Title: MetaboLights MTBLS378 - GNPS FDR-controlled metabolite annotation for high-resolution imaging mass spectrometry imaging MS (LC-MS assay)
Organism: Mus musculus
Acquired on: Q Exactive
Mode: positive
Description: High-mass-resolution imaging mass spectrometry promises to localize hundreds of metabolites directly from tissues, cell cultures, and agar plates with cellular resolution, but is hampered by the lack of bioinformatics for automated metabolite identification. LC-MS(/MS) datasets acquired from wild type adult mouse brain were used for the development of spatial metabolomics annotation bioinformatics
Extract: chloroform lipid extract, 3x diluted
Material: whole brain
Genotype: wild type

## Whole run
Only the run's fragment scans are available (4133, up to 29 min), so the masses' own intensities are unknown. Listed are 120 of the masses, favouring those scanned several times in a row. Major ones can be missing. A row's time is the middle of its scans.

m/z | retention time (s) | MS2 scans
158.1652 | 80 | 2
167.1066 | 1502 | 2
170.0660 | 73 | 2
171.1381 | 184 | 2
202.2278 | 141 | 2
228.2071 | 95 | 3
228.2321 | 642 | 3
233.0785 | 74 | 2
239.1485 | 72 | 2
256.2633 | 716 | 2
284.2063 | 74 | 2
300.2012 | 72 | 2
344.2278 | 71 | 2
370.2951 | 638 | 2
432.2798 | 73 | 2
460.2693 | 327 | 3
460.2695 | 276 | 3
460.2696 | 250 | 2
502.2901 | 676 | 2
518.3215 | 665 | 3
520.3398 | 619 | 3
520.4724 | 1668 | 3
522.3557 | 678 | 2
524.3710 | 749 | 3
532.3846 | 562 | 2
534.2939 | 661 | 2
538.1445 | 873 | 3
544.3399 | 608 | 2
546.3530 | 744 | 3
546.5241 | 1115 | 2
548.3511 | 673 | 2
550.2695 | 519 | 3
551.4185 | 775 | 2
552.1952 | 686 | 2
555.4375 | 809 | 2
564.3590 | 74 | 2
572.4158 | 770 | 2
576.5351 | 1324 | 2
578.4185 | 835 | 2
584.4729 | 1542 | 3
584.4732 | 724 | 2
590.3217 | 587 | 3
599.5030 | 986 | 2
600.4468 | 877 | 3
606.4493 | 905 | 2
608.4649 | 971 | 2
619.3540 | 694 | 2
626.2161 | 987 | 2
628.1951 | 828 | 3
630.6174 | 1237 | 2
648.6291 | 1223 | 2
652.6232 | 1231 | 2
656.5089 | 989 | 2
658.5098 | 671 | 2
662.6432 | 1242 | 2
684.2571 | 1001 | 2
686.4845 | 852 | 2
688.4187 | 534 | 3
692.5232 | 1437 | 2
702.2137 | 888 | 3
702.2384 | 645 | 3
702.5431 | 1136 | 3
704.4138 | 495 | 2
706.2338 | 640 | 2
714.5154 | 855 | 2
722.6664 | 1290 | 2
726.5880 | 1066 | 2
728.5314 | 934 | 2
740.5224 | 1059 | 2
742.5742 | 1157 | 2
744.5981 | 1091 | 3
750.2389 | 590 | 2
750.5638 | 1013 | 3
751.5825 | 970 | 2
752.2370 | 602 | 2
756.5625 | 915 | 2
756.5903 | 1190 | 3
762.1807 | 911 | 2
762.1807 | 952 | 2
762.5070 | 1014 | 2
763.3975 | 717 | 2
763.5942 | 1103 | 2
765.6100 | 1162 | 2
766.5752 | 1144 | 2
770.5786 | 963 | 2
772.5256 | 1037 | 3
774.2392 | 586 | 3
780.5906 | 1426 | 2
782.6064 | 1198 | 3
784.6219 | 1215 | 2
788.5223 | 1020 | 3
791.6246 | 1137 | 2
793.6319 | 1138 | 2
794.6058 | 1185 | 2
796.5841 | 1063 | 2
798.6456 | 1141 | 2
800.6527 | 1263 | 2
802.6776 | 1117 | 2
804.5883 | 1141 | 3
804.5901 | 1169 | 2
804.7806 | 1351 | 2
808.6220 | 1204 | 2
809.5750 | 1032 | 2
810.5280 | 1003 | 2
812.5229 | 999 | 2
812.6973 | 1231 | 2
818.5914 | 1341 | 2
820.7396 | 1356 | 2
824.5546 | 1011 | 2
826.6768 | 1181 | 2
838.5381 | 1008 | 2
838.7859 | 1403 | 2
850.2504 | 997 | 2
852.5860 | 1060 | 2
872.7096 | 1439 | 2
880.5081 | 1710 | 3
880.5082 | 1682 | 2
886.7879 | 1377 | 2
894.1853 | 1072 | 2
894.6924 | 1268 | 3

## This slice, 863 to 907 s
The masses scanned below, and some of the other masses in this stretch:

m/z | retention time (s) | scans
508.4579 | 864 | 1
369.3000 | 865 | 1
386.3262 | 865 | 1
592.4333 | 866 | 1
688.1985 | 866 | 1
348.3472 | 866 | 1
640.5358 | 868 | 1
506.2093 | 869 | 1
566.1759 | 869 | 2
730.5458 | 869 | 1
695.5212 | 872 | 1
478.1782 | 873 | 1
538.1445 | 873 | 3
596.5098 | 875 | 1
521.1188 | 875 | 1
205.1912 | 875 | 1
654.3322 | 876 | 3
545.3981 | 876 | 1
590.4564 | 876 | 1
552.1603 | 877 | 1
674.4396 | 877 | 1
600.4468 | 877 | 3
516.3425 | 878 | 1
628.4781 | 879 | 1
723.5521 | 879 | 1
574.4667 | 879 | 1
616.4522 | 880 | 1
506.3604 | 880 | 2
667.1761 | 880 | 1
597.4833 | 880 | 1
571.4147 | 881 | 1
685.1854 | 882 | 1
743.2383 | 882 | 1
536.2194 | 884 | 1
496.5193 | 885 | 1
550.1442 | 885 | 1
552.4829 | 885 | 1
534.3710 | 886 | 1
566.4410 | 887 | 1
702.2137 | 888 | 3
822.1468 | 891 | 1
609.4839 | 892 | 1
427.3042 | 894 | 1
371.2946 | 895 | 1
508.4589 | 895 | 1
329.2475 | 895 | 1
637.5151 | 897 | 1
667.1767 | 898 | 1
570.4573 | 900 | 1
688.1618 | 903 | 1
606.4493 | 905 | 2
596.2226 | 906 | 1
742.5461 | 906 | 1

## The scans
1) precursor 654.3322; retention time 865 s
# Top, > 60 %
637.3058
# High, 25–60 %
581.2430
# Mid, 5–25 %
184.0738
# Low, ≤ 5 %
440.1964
Tentatively CC(C)(C)c1ccc(OP2(=O)OCC3(CO2)COP(=O)(Oc2ccc(C(C)(C)C)cc2C(C)(C)C)OC3)c(C(C)(C)C)c1 (C33H50O8P2, [M+NH4]+). This scan alone may not settle the call. Confidence 0.57.
Structure candidates for C33H50O8P2 [M+NH4]+, most likely first: CC(C)(C)c1ccc(OP2(=O)OCC3(CO2)COP(=O)(Oc2ccc(C(C)(C)C)cc2C(C)(C)C)OC3)c(C(C)(C)C)c1: 0.57 | other: 0.43
Annotated peaks: 581.2430 = C29H43O8P2+ | 637.3058 = C33H51O8P2+

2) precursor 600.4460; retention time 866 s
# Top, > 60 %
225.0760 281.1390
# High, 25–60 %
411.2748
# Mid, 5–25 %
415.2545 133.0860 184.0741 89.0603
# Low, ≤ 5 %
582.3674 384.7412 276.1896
By mass alone: 133.0860 C6H13O3+, 89.0603 C4H9O2+. No confident formula. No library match.

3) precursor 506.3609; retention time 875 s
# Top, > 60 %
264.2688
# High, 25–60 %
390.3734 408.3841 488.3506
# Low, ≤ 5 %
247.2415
Likely the lipid CerP 26:1;O2 (C26H52NO6P, [M+H]+). Confidence 0.79.
Annotated peaks: 264.2688 = C18H34N+ | 408.3841 = C26H50NO2+ | 488.3506 = C26H51NO5P+

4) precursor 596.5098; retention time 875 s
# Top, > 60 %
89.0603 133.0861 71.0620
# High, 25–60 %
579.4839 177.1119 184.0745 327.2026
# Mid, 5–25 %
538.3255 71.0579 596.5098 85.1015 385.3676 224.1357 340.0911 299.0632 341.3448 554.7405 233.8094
Precursor loses NH3 to 579.4839. By mass alone: 133.0861 C6H13O3+, 89.0603 C4H9O2+, 85.1015 C6H13+. Commonly read as 133.0861 (polyethylene glycol unit), 89.0603 (polyethylene glycol unit), though other structures fit. No confident formula. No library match.

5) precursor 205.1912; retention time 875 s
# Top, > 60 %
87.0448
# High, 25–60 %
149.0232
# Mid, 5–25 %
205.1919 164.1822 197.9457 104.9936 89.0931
Ion formula probably C10H25N2O2+. Confidence 0.62.
Annotated peaks: 87.0448 = C4H7O2+ | 205.1919 = precursor

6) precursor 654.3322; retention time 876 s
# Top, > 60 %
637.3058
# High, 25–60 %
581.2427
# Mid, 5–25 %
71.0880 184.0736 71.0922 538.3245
C33H54NO8P2+; most likely C33H50O8P2 as [M+NH4]+. No structure assigned. This scan alone may not settle the call. Confidence 0.75.
Structure candidates for C33H50O8P2 [M+NH4]+, most likely first: CC(C)(C)c1ccc(OP2(=O)OCC3(CO2)COP(=O)(Oc2ccc(C(C)(C)C)cc2C(C)(C)C)OC3)c(C(C)(C)C)c1: 0.32 | CC(C)(C)c1cccc(C(C)(C)C)c1OP1(=O)OCC2(CO1)COP(=O)(Oc1c(C(C)(C)C)cccc1C(C)(C)C)OC2 (in silico): 0.04 | other: 0.64
Annotated peaks: 581.2427 = C29H43O8P2+ | 637.3058 = C33H51O8P2+

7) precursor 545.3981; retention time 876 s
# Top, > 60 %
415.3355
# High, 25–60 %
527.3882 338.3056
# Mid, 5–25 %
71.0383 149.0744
C29H57N2O5S+; most likely C29H56N2O5S as [M+H]+. No structure assigned. Confidence 0.93.
Structure candidates for C29H56N2O5S [M+H]+, most likely first: CCCCCCCCCCCCCCCCCC(=O)SCCNC(=O)CCNC(=O)C(O)C(C)(C)CO (in silico): 0.17 | other: 0.83
Annotated peaks: 149.0744 = C5H13N2OS+ | 338.3056 = C21H40NO2+ | 415.3355 = C23H47N2O2S+ | 527.3882 = C29H55N2O4S+

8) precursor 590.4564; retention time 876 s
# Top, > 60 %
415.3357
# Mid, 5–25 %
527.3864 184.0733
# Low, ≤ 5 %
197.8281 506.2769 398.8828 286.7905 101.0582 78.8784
Candidate ion formulas, none certain: C32H65NO6P+, score 0.11. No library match.

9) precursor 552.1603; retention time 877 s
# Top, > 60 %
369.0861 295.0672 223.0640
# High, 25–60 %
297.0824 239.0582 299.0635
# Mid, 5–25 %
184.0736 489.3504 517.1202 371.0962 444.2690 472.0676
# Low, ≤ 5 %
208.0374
Reads as siloxane background ion. This scan alone may not settle the call. Confidence 0.93.

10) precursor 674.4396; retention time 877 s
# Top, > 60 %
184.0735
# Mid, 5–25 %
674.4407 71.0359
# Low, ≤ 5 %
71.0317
Likely the lipid PS 29:1 (C35H66NO10P, [M+H-H2O]+). Confidence 0.79.

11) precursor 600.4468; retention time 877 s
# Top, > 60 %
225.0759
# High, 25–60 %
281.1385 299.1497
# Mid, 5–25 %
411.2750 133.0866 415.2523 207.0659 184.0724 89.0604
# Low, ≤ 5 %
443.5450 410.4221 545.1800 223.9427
By mass alone: 133.0866 C6H13O3+, 89.0604 C4H9O2+. Commonly read as 133.0866 (polyethylene glycol unit), though other structures fit. No confident formula. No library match.

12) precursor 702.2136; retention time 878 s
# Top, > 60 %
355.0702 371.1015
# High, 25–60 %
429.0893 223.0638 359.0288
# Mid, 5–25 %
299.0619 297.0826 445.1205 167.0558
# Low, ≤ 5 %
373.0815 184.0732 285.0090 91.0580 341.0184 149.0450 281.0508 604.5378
Reads as siloxane background ion. Confidence 0.95.

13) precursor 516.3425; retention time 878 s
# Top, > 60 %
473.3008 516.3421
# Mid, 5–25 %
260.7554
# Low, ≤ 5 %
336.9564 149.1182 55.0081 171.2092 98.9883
The ion is C25H52NNaO6P+. Confidence 0.93.
Annotated peaks: 149.1182 = C7H17O3+ | 473.3008 = C23H47NaO6P+ | 516.3421 = precursor

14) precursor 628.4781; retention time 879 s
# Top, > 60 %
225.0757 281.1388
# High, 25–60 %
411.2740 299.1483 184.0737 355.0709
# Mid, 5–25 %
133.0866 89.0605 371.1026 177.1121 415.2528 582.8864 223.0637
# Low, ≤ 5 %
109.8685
By mass alone: 133.0866 C6H13O3+, 89.0605 C4H9O2+. Commonly read as 133.0866 (polyethylene glycol unit), 89.0605 (polyethylene glycol unit), though other structures fit. No confident formula. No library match.

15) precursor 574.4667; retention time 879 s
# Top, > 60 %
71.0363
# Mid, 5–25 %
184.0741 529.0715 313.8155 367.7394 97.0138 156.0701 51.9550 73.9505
Candidate ion formulas, none certain: C32H64NO7+, score 0.19. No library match.

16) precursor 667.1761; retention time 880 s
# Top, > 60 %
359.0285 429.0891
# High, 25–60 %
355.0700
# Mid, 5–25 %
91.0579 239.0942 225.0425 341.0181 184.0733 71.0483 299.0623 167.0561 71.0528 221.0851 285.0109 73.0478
Reads as siloxane background ion. Confidence 0.95.

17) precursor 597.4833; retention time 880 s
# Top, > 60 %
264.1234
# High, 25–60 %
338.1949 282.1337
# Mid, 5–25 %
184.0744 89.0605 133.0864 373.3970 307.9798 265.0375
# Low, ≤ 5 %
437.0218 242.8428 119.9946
Ion formula probably C34H65N2O6+. Confidence 0.68.
Annotated peaks: 264.1234 = C14H18NO4+ | 282.1337 = C14H20NO5+

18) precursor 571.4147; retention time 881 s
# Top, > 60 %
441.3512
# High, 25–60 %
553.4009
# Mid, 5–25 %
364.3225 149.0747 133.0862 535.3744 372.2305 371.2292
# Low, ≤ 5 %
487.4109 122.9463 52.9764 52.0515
C31H59N2O5S+; most likely C31H58N2O5S as [M+H]+. No structure assigned. Confidence 0.78.
Structure candidates for C31H58N2O5S [M+H]+, most likely first: CCCCCCCCC=CCCCCCCCCCC(=O)SCCNC(=O)CCNC(=O)C(O)C(C)(C)CO (in silico): 0.16 | other: 0.84
Annotated peaks: 149.0747 = C5H13N2OS+ | 364.3225 = C23H42NO2+ | 441.3512 = C25H49N2O2S+ | 487.4109 = C27H55N2O5+

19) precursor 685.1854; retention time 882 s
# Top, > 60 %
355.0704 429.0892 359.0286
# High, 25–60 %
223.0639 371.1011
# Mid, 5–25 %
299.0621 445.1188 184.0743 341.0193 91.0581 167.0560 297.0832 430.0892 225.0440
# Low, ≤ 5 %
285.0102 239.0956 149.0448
Reads as siloxane background ion. Confidence 0.95.

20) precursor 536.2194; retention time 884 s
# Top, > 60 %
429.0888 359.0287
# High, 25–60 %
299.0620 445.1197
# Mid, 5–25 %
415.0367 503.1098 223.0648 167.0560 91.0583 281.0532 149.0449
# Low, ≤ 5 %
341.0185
Reads as siloxane background ion. Confidence 0.95.

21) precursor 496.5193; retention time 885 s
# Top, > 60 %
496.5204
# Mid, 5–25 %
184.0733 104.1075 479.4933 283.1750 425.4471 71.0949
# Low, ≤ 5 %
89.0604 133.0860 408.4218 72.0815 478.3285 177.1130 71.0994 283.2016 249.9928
Precursor loses NH3 to 479.4933. By mass alone: 133.0860 C6H13O3+, 104.1075 C5H14NO+, 89.0604 C4H9O2+, 72.0815 C4H10N+. Commonly read as 133.0860 (polyethylene glycol unit), 104.1075 (choline), 89.0604 (polyethylene glycol unit), though other structures fit. No confident formula. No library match.

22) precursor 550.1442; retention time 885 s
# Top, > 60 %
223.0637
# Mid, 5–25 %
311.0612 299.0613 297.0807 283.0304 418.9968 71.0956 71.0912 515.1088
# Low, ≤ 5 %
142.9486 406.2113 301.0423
Reads as siloxane background ion. Confidence 0.95.

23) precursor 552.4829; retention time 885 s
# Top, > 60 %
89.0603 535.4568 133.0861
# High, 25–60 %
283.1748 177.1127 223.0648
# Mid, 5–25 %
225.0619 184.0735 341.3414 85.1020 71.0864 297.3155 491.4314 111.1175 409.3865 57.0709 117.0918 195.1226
[M+NH4]+ of C30H62O7; a weak lead is CCCCCCCCCCCCCCCCCCOCCOCCOCCOCCOCCOCCO or something close to it. Confidence 0.53. Class: Organooxygen compounds.
Annotated peaks: 57.0709 = C4H9+ | 71.0864 = C5H11+ | 85.1020 = C6H13+ | 111.1175 = C8H15+ | 117.0918 = C6H13O2+ | 195.1226 = C8H19O5+ | 283.1748 = C12H27O7+ | 297.3155 = C20H41O+ | 491.4314 = C28H59O6+ | 535.4568 = C30H63O7+

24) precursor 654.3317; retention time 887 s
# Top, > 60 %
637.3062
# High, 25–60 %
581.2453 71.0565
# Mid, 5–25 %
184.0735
C33H54NO8P2+; most likely C33H50O8P2 as [M+NH4]+. No structure assigned. This scan alone may not settle the call. Confidence 0.75.
Structure candidates for C33H50O8P2 [M+NH4]+, most likely first: CC(C)(C)c1ccc(OP2(=O)OCC3(CO2)COP(=O)(Oc2ccc(C(C)(C)C)cc2C(C)(C)C)OC3)c(C(C)(C)C)c1: 0.32 | CC(C)(C)c1cccc(C(C)(C)C)c1OP1(=O)OCC2(CO1)COP(=O)(Oc1c(C(C)(C)C)cccc1C(C)(C)C)OC2 (in silico): 0.04 | other: 0.64
Annotated peaks: 581.2453 = C29H43O8P2+ | 637.3062 = C33H51O8P2+

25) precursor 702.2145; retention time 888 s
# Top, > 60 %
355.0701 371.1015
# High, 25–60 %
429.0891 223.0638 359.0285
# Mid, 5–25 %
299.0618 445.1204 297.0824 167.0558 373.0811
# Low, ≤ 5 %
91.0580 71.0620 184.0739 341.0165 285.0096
Reads as siloxane background ion. Confidence 0.95.

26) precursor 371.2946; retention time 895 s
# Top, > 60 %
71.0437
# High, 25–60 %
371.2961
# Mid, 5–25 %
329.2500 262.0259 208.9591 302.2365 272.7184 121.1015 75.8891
The ion is C25H39O2+. This scan alone may not settle the call. Much of the strong signal is not assigned to this ion.

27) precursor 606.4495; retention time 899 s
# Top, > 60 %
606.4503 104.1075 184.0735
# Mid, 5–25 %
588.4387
Level 3: LPC 24:1 | C32H64NO7P | [M+H]+.
Annotated peaks: 104.1075 = C5H14NO+ | 588.4387 = C32H63NO6P+ | 606.4503 = precursor

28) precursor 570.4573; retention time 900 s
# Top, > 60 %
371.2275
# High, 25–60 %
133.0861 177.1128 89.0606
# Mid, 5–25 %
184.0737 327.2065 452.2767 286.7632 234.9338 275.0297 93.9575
C29H64NO9+; most likely C29H60O9 as [M+NH4]+. No structure assigned. Confidence 0.92.
Structure candidates for C29H60O9 [M+NH4]+, most likely first: CCCCCCCCCCCC(C)OCCOCCOCCOCCOCCOCCOCCOCCO: 0.23 | CCCCCCCCCCCCCOCCOCCOCCOCCOCCOCCOCCOCCO: 0.06 | CCCCCCC(CCCCCC)OCCOCCOCCOCCOCCOCCOCCOCCO (in silico): 0.03 | other: 0.68
Annotated peaks: 89.0606 = C4H9O2+ | 133.0861 = C6H13O3+ | 177.1128 = C8H17O4+ | 371.2275 = C16H35O9+

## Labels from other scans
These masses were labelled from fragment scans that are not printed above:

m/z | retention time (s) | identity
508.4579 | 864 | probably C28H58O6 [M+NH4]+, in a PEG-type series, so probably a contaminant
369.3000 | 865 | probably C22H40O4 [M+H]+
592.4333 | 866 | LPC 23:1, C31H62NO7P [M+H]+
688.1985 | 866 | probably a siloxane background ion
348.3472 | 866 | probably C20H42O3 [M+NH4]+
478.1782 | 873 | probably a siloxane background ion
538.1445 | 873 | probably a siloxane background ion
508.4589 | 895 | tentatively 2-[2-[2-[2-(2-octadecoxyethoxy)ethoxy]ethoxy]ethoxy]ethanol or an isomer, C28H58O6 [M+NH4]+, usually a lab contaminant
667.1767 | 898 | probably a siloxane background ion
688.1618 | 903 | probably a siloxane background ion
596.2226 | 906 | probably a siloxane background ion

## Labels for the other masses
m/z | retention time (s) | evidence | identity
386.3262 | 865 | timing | probably [M+NH4]+ of the molecule that gives 369.3000 (C22H40O4)
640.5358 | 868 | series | likely a PEG-type polymer or detergent, one of a series with steps of C2H4O
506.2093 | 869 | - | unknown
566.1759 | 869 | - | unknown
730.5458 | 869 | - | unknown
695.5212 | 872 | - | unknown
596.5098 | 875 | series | likely a PEG-type polymer or detergent, one of a series with steps of C2H4O
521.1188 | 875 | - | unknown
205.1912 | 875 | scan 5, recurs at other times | tentatively C10H25N2O2+ (perhaps background, or a peak's tail)
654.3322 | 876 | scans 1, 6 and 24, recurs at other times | tentatively CC(C)(C)c1ccc(OP2(=O)OCC3(CO2)COP(=O)(Oc2ccc(C(C)(C)C)cc2C(C)(C)C)OC3)c(C(C)(C)C)c1, C33H50O8P2 [M+NH4]+, usually a lab contaminant (perhaps background, or a peak's tail)
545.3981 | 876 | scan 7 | probably C29H56N2O5S [M+H]+
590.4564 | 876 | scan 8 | unknown
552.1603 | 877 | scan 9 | probably a siloxane background ion
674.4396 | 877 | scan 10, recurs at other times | likely PS 29:1, C35H66NO10P [M+H-H2O]+ (perhaps background, or a peak's tail)
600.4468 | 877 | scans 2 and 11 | unknown
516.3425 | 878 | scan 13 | C25H52NNaO6P+
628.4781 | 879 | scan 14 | unknown
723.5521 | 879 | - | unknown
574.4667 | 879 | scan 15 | unknown
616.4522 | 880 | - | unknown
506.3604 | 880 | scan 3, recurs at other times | likely CerP 26:1;O2, C26H52NO6P [M+H]+, often an added standard (perhaps background, or a peak's tail)
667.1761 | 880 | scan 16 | probably a siloxane background ion
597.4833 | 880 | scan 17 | tentatively C34H65N2O6+
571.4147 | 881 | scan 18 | probably C31H58N2O5S [M+H]+
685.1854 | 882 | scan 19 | probably a siloxane background ion
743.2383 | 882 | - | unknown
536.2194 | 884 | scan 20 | probably a siloxane background ion
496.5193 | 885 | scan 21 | unknown
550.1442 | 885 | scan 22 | probably a siloxane background ion
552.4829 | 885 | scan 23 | tentatively CCCCCCCCCCCCCCCCCCOCCOCCOCCOCCOCCOCCO or an isomer, C30H62O7 [M+NH4]+, usually a lab contaminant
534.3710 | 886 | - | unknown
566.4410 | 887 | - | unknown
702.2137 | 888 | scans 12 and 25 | probably a siloxane background ion
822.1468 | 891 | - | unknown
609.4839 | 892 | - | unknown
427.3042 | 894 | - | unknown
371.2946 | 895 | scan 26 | probably C25H39O2+ (the spectrum may be mixed)
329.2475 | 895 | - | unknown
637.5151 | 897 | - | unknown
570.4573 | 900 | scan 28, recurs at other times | probably C29H60O9 [M+NH4]+ (perhaps background, or a peak's tail)
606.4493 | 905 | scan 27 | LPC 24:1, C32H64NO7P [M+H]+
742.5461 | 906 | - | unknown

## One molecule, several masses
- At 865 s, 2 masses probably come from one molecule, C22H40O4: 369.3000 [M+H]+ and 386.3262 [M+NH4]+.